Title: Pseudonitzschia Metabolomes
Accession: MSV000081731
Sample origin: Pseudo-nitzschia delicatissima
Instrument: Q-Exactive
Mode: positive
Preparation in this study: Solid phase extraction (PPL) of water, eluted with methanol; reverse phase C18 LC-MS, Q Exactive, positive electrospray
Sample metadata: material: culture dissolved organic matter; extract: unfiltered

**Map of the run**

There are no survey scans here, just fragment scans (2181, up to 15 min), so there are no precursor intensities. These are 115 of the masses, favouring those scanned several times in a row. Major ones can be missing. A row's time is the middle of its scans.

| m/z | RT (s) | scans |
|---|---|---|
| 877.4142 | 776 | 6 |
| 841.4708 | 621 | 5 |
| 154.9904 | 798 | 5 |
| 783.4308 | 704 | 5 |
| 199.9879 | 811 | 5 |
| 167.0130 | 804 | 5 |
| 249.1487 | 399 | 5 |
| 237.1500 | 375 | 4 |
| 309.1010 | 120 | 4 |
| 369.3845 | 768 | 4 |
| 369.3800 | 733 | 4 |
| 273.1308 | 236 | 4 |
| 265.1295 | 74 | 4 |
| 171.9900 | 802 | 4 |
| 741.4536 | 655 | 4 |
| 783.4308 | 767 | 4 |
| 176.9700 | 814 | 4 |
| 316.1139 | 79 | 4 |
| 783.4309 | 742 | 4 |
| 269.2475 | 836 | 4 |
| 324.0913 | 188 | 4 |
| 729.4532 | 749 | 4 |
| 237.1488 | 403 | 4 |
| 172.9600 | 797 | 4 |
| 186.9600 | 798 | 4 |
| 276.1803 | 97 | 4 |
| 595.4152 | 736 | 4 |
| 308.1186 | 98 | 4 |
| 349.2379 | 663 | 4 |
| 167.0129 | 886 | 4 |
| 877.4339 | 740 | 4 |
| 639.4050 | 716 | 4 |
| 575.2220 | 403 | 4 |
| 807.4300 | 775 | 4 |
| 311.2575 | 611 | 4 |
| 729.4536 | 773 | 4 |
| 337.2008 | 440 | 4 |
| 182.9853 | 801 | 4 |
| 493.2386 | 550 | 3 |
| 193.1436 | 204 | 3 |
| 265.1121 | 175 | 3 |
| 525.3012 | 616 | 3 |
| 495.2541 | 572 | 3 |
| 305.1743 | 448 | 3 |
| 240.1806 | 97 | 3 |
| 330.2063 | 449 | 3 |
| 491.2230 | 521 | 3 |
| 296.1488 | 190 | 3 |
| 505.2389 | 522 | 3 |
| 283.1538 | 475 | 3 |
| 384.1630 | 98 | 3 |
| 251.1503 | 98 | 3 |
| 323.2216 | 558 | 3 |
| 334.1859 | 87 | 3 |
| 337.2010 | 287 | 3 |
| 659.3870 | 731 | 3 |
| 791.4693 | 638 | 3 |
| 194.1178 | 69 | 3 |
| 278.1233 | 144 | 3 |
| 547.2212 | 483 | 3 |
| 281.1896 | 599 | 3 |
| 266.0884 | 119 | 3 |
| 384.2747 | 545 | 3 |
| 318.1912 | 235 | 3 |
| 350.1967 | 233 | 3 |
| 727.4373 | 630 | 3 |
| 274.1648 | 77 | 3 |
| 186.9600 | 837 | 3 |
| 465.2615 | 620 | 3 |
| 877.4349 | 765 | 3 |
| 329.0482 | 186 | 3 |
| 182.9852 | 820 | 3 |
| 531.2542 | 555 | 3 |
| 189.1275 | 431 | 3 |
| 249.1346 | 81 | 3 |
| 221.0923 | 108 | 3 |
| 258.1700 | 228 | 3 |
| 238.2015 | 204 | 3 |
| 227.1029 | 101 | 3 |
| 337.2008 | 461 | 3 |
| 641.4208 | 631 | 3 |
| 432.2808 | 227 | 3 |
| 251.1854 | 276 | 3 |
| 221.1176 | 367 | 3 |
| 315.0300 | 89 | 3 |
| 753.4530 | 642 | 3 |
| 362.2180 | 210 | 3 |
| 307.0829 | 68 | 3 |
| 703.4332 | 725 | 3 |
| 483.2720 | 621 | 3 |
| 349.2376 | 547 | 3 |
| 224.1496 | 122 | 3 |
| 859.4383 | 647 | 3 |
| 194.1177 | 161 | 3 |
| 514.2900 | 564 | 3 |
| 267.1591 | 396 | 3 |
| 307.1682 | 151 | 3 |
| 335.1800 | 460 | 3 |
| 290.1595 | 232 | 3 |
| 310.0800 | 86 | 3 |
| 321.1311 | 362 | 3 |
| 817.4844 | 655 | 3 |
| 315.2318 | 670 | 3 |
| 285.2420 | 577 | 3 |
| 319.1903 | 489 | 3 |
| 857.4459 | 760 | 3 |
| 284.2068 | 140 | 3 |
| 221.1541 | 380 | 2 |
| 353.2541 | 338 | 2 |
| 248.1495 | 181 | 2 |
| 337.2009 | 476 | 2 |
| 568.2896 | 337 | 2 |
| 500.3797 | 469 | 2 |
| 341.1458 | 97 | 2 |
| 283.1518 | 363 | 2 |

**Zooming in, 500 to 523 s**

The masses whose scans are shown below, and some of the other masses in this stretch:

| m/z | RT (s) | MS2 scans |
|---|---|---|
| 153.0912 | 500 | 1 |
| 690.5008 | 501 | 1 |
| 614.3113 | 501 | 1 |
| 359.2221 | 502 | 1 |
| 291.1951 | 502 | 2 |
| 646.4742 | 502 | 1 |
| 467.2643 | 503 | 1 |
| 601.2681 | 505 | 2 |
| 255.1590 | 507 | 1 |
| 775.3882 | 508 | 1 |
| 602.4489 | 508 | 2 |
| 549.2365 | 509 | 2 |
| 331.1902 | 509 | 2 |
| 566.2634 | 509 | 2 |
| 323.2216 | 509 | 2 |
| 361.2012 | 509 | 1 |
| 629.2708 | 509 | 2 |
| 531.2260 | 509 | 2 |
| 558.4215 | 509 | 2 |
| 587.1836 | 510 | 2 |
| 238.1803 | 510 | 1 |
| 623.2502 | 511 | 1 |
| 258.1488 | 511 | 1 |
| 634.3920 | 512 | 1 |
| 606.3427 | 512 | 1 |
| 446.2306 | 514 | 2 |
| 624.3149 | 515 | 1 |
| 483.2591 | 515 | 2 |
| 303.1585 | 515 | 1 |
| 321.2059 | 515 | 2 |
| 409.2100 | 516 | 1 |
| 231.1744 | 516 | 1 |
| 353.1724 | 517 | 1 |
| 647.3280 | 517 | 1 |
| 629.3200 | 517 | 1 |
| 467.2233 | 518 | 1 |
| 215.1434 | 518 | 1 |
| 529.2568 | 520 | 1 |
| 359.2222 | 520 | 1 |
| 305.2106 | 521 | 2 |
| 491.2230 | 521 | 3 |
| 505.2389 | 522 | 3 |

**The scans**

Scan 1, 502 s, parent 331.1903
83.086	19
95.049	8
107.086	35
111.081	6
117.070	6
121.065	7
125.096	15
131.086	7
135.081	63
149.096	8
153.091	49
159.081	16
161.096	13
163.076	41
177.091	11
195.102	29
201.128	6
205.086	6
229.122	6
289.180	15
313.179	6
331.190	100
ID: Ion formula C20H27O4+; adduct and structure open. (p = 1.00).
Assigned peaks:
  331.190: C20H27O4+ precursor
  313.179: C20H25O3+ (H2O lost)
  289.180: C18H25O3+ (C2H2O lost)
  229.122: C15H17O2+
  205.086: C12H13O3+
  201.128: C14H17O+
  195.102: C11H15O3+
  177.091: C11H13O2+
  163.076: C10H11O2+
  161.096: C11H13O+
  159.081: C11H11O+
  153.091: C9H13O2+
  149.096: C10H13O+
  135.081: C9H11O+
  131.086: C10H11+
  125.096: C8H13O+
  121.065: C8H9O+
  117.070: C9H9+
  111.081: C7H11O+
  107.086: C8H11+
  95.049: C6H7O+
  83.086: C6H11+

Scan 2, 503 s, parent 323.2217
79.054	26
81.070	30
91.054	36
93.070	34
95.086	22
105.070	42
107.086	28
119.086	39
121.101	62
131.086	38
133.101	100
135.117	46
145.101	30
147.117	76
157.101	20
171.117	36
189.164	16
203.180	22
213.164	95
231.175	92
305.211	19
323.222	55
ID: Ion formula C19H31O4+; adduct and structure open. (p = 1.00).
Assigned peaks:
  323.222: C19H31O4+ precursor
  305.211: C19H29O3+ (H2O lost)
  231.175: C16H23O+ (C3H8O3 lost)
  213.164: C16H21+
  203.180: C15H23+
  189.164: C14H21+
  171.117: C13H15+
  157.101: C12H13+
  147.117: C11H15+
  145.101: C11H13+
  135.117: C10H15+
  133.101: C10H13+
  131.086: C10H11+
  121.101: C9H13+
  119.086: C9H11+
  107.086: C8H11+
  105.070: C8H9+
  95.086: C7H11+
  93.070: C7H9+
  91.054: C7H7+
  81.070: C6H9+
  79.054: C6H7+

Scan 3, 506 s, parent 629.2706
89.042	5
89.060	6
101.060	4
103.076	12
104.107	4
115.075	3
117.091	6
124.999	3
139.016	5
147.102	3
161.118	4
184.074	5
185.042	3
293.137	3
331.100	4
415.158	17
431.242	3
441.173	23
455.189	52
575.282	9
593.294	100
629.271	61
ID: Mass differences fit HCl to 593.294. By mass alone: 117.091 C6H13O2+, 103.076 C5H11O2+, 89.060 C4H9O2+. No formula scored well. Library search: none.

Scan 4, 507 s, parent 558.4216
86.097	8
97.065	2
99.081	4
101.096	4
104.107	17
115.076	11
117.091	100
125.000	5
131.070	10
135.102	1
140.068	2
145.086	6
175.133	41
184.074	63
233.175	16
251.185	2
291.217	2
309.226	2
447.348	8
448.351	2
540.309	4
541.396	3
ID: By mass alone: 145.086 C7H13O3+, 131.070 C6H11O3+, 117.091 C6H13O2+, 115.076 C6H11O2+, 104.107 C5H14NO+, 86.097 C5H12N+. Possible markers: 104.107 (choline). No formula scored well. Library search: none.

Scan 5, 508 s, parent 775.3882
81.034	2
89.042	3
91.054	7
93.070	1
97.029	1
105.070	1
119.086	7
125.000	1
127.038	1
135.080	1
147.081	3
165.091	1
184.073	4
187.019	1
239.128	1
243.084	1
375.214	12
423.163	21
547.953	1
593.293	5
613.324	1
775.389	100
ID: By mass alone: 135.080 C9H11O+, 119.086 C9H11+, 105.070 C8H9+, 97.029 C5H5O2+, 91.054 C7H7+, 81.034 C5H5O+. Possible markers: 91.054 (benzyl or tropylium). No formula scored well. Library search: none.

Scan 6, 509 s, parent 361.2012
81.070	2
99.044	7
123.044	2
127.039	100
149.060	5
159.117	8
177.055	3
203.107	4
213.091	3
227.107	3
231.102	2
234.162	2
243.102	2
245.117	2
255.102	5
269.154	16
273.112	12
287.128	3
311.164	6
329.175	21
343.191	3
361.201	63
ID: Ion formula C21H29O5+; adduct and structure open. (p = 0.98).
Assigned peaks:
  361.201: C21H29O5+ precursor
  329.175: C20H25O4+ (CH4O lost)
  311.164: C20H23O3+
  273.112: C16H17O4+ (C5H12O lost)
  269.154: C18H21O2+ (C3H8O3 lost)
  159.117: C12H15+
  149.060: C9H9O2+
  127.039: C6H7O3+
  99.044: C5H7O2+

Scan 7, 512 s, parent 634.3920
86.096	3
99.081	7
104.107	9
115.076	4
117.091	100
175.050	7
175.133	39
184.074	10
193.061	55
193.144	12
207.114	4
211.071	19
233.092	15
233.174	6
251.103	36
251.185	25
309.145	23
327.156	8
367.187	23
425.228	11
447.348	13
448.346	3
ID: By mass alone: 117.091 C6H13O2+, 104.107 C5H14NO+, 99.081 C6H11O+. No formula scored well. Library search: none.

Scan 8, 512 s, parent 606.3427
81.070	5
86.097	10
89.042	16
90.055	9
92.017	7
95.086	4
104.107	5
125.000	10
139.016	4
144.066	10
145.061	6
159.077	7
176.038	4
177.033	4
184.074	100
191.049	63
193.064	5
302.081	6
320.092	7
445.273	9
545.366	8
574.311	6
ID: By mass alone: 159.077 C6H11N2O3+, 145.061 C5H9N2O3+, 144.066 C6H10NO3+, 104.107 C5H14NO+, 90.055 C3H8NO2+, 86.097 C5H12N+. No formula scored well. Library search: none.

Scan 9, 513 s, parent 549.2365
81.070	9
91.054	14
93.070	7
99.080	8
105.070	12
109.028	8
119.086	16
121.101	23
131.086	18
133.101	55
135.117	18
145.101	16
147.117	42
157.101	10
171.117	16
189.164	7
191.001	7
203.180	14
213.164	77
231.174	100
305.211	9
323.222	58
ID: Tentatively the lipid SQMG 16:4 (C25H40O11S, [M+H]+). (p = 0.68).
Assigned peaks:
  323.222: C19H31O4+
  305.211: C19H29O3+
  231.174: C16H23O+
  213.164: C16H21+
  203.180: C15H23+
  191.001: C6H7O5S+
  189.164: C14H21+
  171.117: C13H15+
  157.101: C12H13+
  147.117: C11H15+
  145.101: C11H13+
  135.117: C10H15+
  133.101: C10H13+
  131.086: C10H11+
  121.101: C9H13+
  119.086: C9H11+
  109.028: C6H5O2+
  105.070: C8H9+
  99.080: C6H11O+
  93.070: C7H9+
  91.054: C7H7+
  81.070: C6H9+

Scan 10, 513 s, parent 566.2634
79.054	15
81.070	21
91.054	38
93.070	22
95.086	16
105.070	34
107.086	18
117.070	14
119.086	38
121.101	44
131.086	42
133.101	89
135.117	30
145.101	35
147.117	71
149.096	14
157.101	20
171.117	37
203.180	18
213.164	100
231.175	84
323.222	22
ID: Appears at about the same time as scan 9, and the two masses fit one molecule, C25H40O11S, as [M+H]+ there and [M+NH4]+ here. Tentatively the lipid SQMG 16:4 (C25H40O11S, [M+NH4]+). (p = 0.56).
Assigned peaks:
  323.222: C19H31O4+
  231.175: C16H23O+
  213.164: C16H21+
  203.180: C15H23+
  171.117: C13H15+
  157.101: C12H13+
  149.096: C10H13O+
  147.117: C11H15+
  145.101: C11H13+
  135.117: C10H15+
  133.101: C10H13+
  131.086: C10H11+
  121.101: C9H13+
  119.086: C9H11+
  117.070: C9H9+
  107.086: C8H11+
  105.070: C8H9+
  95.086: C7H11+
  93.070: C7H9+
  91.054: C7H7+
  81.070: C6H9+
  79.054: C6H7+

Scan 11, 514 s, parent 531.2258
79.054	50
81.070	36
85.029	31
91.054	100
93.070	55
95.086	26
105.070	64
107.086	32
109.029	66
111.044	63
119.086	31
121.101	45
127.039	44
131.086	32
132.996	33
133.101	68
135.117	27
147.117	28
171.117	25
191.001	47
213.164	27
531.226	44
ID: Appears at about the same time as scan 9, and together they fit one molecule, C25H40O11S, as [M+H]+ there and [M+H-H2O]+ here. So this ion is probably C25H39O10S+.
Assigned peaks:
  531.226: C25H39O10S+ precursor
  213.164: C16H21+
  191.001: C6H7O5S+
  171.117: C13H15+
  147.117: C11H15+
  135.117: C10H15+
  133.101: C10H13+
  132.996: C4H5O3S+
  131.086: C10H11+
  127.039: C6H7O3+
  121.101: C9H13+
  119.086: C9H11+
  111.044: C6H7O2+
  109.029: C6H5O2+
  107.086: C8H11+
  105.070: C8H9+
  95.086: C7H11+
  93.070: C7H9+
  91.054: C7H7+
  85.029: C4H5O2+
  81.070: C6H9+
  79.054: C6H7+

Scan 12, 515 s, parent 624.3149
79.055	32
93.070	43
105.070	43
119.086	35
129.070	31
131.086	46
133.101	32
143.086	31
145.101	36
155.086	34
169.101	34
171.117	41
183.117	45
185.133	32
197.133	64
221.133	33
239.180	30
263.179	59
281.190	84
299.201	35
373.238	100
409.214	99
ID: By mass alone: 171.117 C13H15+, 169.101 C13H13+, 155.086 C12H11+, 145.101 C11H13+, 143.086 C11H11+, 133.101 C10H13+, 131.086 C10H11+, 129.070 C10H9+, 119.086 C9H11+, 105.070 C8H9+, 93.070 C7H9+, 79.055 C6H7+. No formula scored well. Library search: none.

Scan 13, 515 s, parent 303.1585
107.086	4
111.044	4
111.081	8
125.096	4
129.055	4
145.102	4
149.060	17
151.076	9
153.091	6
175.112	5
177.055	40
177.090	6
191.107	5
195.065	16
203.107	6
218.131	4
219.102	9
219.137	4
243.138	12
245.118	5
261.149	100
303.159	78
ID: Ion formula probably C18H23O4+. This scan alone may not settle the call. (p = 0.51).
Assigned peaks:
  303.159: C18H23O4+ precursor
  261.149: C16H21O3+ (C2H2O lost)
  245.118: C15H17O3+ (C3H6O lost)
  243.138: C16H19O2+ (C2H4O2 lost)
  219.102: C13H15O3+ (C5H8O lost)
  203.107: C13H15O2+
  195.065: C10H11O4+
  191.107: C12H15O2+
  177.090: C11H13O2+
  177.055: C10H9O3+
  175.112: C12H15O+
  153.091: C9H13O2+
  151.076: C9H11O2+
  149.060: C9H9O2+
  145.102: C11H13+
  111.081: C7H11O+
  111.044: C6H7O2+

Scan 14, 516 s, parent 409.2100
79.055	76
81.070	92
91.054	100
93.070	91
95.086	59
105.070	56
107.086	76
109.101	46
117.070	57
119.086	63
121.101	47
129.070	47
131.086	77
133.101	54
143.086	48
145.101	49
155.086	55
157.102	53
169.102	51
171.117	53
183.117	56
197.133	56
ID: By mass alone: 171.117 C13H15+, 169.102 C13H13+, 157.102 C12H13+, 155.086 C12H11+, 145.101 C11H13+, 143.086 C11H11+, 133.101 C10H13+, 131.086 C10H11+, 129.070 C10H9+, 121.101 C9H13+, 119.086 C9H11+, 117.070 C9H9+, 109.101 C8H13+, 107.086 C8H11+, 105.070 C8H9+, 95.086 C7H11+, 93.070 C7H9+, 91.054 C7H7+, 81.070 C6H9+, 79.055 C6H7+. Possible markers: 91.054 (benzyl or tropylium). Ranked ion formulas (unconfirmed): C22H30N2NaO4+ 0.10. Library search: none.

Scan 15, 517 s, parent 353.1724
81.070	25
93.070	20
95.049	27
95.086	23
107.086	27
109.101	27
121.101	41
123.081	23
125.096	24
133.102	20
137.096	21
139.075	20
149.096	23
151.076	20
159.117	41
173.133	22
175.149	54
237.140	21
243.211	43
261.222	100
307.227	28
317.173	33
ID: By mass alone: 173.133 C13H17+, 159.117 C12H15+, 151.076 C9H11O2+, 149.096 C10H13O+, 137.096 C9H13O+, 133.102 C10H13+, 125.096 C8H13O+, 123.081 C8H11O+, 121.101 C9H13+, 109.101 C8H13+, 107.086 C8H11+, 95.086 C7H11+, 95.049 C6H7O+, 93.070 C7H9+, 81.070 C6H9+. No formula scored well. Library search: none.

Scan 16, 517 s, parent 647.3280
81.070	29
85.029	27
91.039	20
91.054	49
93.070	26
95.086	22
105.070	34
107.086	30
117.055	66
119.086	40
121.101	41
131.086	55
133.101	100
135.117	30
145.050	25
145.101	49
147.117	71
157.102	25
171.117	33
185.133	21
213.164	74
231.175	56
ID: Ion formula probably C31H51O14+.
Assigned peaks:
  231.175: C16H23O+
  213.164: C16H21+
  185.133: C14H17+
  171.117: C13H15+
  157.102: C12H13+
  147.117: C11H15+
  145.101: C11H13+
  145.050: C6H9O4+
  135.117: C10H15+
  133.101: C10H13+
  131.086: C10H11+
  121.101: C9H13+
  119.086: C9H11+
  117.055: C5H9O3+
  107.086: C8H11+
  105.070: C8H9+
  95.086: C7H11+
  93.070: C7H9+
  91.054: C7H7+
  91.039: C3H7O3+
  85.029: C4H5O2+
  81.070: C6H9+

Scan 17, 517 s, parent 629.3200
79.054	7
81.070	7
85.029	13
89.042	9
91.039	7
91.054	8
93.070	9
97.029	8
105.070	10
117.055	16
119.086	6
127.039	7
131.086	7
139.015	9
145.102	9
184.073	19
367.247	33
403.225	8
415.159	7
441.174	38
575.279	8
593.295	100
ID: By mass alone: 145.102 C11H13+, 131.086 C10H11+, 127.039 C6H7O3+, 119.086 C9H11+, 117.055 C5H9O3+, 105.070 C8H9+, 97.029 C5H5O2+, 93.070 C7H9+, 91.054 C7H7+, 91.039 C3H7O3+, 85.029 C4H5O2+, 81.070 C6H9+, 79.054 C6H7+. No formula scored well. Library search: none.

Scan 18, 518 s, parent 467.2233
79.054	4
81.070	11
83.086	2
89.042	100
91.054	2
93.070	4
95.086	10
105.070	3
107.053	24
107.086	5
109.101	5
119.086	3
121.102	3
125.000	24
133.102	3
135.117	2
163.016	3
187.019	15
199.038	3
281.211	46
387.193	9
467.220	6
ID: By mass alone: 109.101 C8H13+, 107.086 C8H11+, 95.086 C7H11+, 81.070 C6H9+. Ranked ion formulas (unconfirmed): C26H36NaO4S+ 0.10. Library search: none.

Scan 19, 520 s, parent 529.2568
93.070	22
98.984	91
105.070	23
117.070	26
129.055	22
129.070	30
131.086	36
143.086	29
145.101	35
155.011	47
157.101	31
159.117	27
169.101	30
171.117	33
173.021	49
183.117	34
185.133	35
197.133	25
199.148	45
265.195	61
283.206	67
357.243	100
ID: By mass alone: 171.117 C13H15+, 169.101 C13H13+, 159.117 C12H15+, 157.101 C12H13+, 145.101 C11H13+, 143.086 C11H11+, 131.086 C10H11+, 129.070 C10H9+, 129.055 C6H9O3+, 117.070 C9H9+, 105.070 C8H9+, 93.070 C7H9+. Ranked ion formulas (unconfirmed): C26H42O9P+ 0.36. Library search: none.

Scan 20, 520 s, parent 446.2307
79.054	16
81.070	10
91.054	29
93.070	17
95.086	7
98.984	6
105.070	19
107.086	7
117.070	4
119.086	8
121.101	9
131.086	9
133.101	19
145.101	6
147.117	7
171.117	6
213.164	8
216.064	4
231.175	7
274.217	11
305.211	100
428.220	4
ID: Lipid: LPE 16:4 (C21H36NO7P, [M+H]+). The chain is known only by its carbons and double bonds.
Assigned peaks:
  428.220: C21H35NO6P+ (H2O lost)
  305.211: C19H29O3+
  274.217: C18H28NO+
  231.175: C16H23O+
  213.164: C16H21+
  171.117: C13H15+
  147.117: C11H15+
  145.101: C11H13+
  133.101: C10H13+
  131.086: C10H11+
  121.101: C9H13+
  119.086: C9H11+
  117.070: C9H9+
  107.086: C8H11+
  105.070: C8H9+
  98.984: H4O4P+
  95.086: C7H11+
  93.070: C7H9+
  91.054: C7H7+
  81.070: C6H9+
  79.054: C6H7+

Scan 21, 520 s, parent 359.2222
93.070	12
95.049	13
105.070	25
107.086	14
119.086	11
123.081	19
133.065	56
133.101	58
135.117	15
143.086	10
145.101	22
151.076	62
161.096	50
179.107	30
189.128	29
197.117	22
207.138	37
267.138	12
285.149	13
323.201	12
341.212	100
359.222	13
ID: Ion formula C22H31O4+; adduct and structure open. (p = 1.00).
Assigned peaks:
  359.222: C22H31O4+ precursor
  341.212: C22H29O3+ (H2O lost)
  323.201: C22H27O2+ (2 H2O lost)
  285.149: C18H21O3+ (C4H10O lost)
  207.138: C13H19O2+
  197.117: C11H17O3+
  189.128: C13H17O+
  179.107: C11H15O2+
  161.096: C11H13O+
  151.076: C9H11O2+
  145.101: C11H13+
  143.086: C11H11+
  135.117: C10H15+
  133.101: C10H13+
  133.065: C9H9O+
  123.081: C8H11O+
  119.086: C9H11+
  107.086: C8H11+
  105.070: C8H9+
  95.049: C6H7O+
  93.070: C7H9+

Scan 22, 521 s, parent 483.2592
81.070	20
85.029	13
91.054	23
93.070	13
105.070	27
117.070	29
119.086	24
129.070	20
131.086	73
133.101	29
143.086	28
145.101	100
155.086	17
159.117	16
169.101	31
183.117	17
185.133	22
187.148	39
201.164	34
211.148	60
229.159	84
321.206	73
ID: Ion formula C25H39O9+; adduct and structure open. (p = 0.98).
Assigned peaks:
  321.206: C19H29O4+
  229.159: C16H21O+
  211.148: C16H19+
  201.164: C15H21+
  187.148: C14H19+
  185.133: C14H17+
  183.117: C14H15+
  169.101: C13H13+
  159.117: C12H15+
  155.086: C12H11+
  145.101: C11H13+
  143.086: C11H11+
  133.101: C10H13+
  131.086: C10H11+
  129.070: C10H9+
  119.086: C9H11+
  117.070: C9H9+
  105.070: C8H9+
  93.070: C7H9+
  91.054: C7H7+
  85.029: C4H5O2+
  81.070: C6H9+

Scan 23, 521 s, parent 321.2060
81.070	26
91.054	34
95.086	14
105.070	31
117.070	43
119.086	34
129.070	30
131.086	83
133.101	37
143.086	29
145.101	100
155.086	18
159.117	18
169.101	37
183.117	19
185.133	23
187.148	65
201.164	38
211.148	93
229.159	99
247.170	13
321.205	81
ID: Ion formula C19H29O4+; adduct and structure open. (p = 1.00).
Assigned peaks:
  321.205: C19H29O4+ precursor
  247.170: C16H23O2+ (C3H6O2 lost)
  229.159: C16H21O+ (C3H8O3 lost)
  211.148: C16H19+
  201.164: C15H21+
  187.148: C14H19+
  185.133: C14H17+
  169.101: C13H13+
  159.117: C12H15+
  155.086: C12H11+
  145.101: C11H13+
  143.086: C11H11+
  133.101: C10H13+
  131.086: C10H11+
  129.070: C10H9+
  119.086: C9H11+
  117.070: C9H9+
  105.070: C8H9+
  95.086: C7H11+
  91.054: C7H7+
  81.070: C6H9+

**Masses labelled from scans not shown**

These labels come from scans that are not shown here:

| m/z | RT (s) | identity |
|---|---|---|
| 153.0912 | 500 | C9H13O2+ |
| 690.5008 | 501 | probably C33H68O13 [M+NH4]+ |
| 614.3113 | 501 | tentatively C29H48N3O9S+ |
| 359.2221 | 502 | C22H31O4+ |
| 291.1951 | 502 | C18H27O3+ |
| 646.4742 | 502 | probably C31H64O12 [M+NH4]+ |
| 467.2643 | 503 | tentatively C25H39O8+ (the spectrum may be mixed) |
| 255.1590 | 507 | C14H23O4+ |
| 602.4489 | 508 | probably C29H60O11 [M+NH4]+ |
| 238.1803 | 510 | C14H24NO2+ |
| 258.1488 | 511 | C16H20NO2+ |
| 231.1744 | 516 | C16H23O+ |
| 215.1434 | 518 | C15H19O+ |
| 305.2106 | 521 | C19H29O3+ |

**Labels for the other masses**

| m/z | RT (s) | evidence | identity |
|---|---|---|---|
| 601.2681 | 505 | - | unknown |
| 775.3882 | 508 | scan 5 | unknown |
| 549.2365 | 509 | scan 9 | tentatively SQMG 16:4, C25H40O11S [M+H]+ |
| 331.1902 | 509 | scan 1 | C20H27O4+ |
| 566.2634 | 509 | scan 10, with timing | probably [M+NH4]+ of the molecule that gives 549.2365 (tentatively SQMG 16:4) |
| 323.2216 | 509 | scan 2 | C19H31O4+ |
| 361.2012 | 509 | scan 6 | C21H29O5+ |
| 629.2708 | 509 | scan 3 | unknown |
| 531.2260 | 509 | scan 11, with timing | probably [M+H-H2O]+ of the molecule that gives 549.2365 (tentatively SQMG 16:4) |
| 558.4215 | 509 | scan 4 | unknown |
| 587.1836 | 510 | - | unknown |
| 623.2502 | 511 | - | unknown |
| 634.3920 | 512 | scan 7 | unknown |
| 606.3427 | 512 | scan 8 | unknown |
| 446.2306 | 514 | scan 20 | LPE 16:4, C21H36NO7P [M+H]+ |
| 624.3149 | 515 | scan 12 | unknown |
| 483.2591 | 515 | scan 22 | C25H39O9+ |
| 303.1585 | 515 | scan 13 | tentatively C18H23O4+ |
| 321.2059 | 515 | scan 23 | C19H29O4+ |
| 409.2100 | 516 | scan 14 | unknown |
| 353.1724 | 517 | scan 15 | unknown |
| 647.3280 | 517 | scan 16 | tentatively C31H51O14+ |
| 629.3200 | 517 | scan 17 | unknown |
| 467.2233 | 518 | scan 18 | unknown |
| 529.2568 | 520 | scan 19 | unknown |
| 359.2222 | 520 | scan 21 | C22H31O4+ |
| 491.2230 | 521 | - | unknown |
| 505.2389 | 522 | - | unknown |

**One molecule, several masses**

- At 509 s, 3 masses probably come from one molecule, tentatively SQMG 16:4 (C25H40O11S): 549.2365 [M+H]+, 566.2634 [M+NH4]+ and 531.2260 [M+H-H2O]+.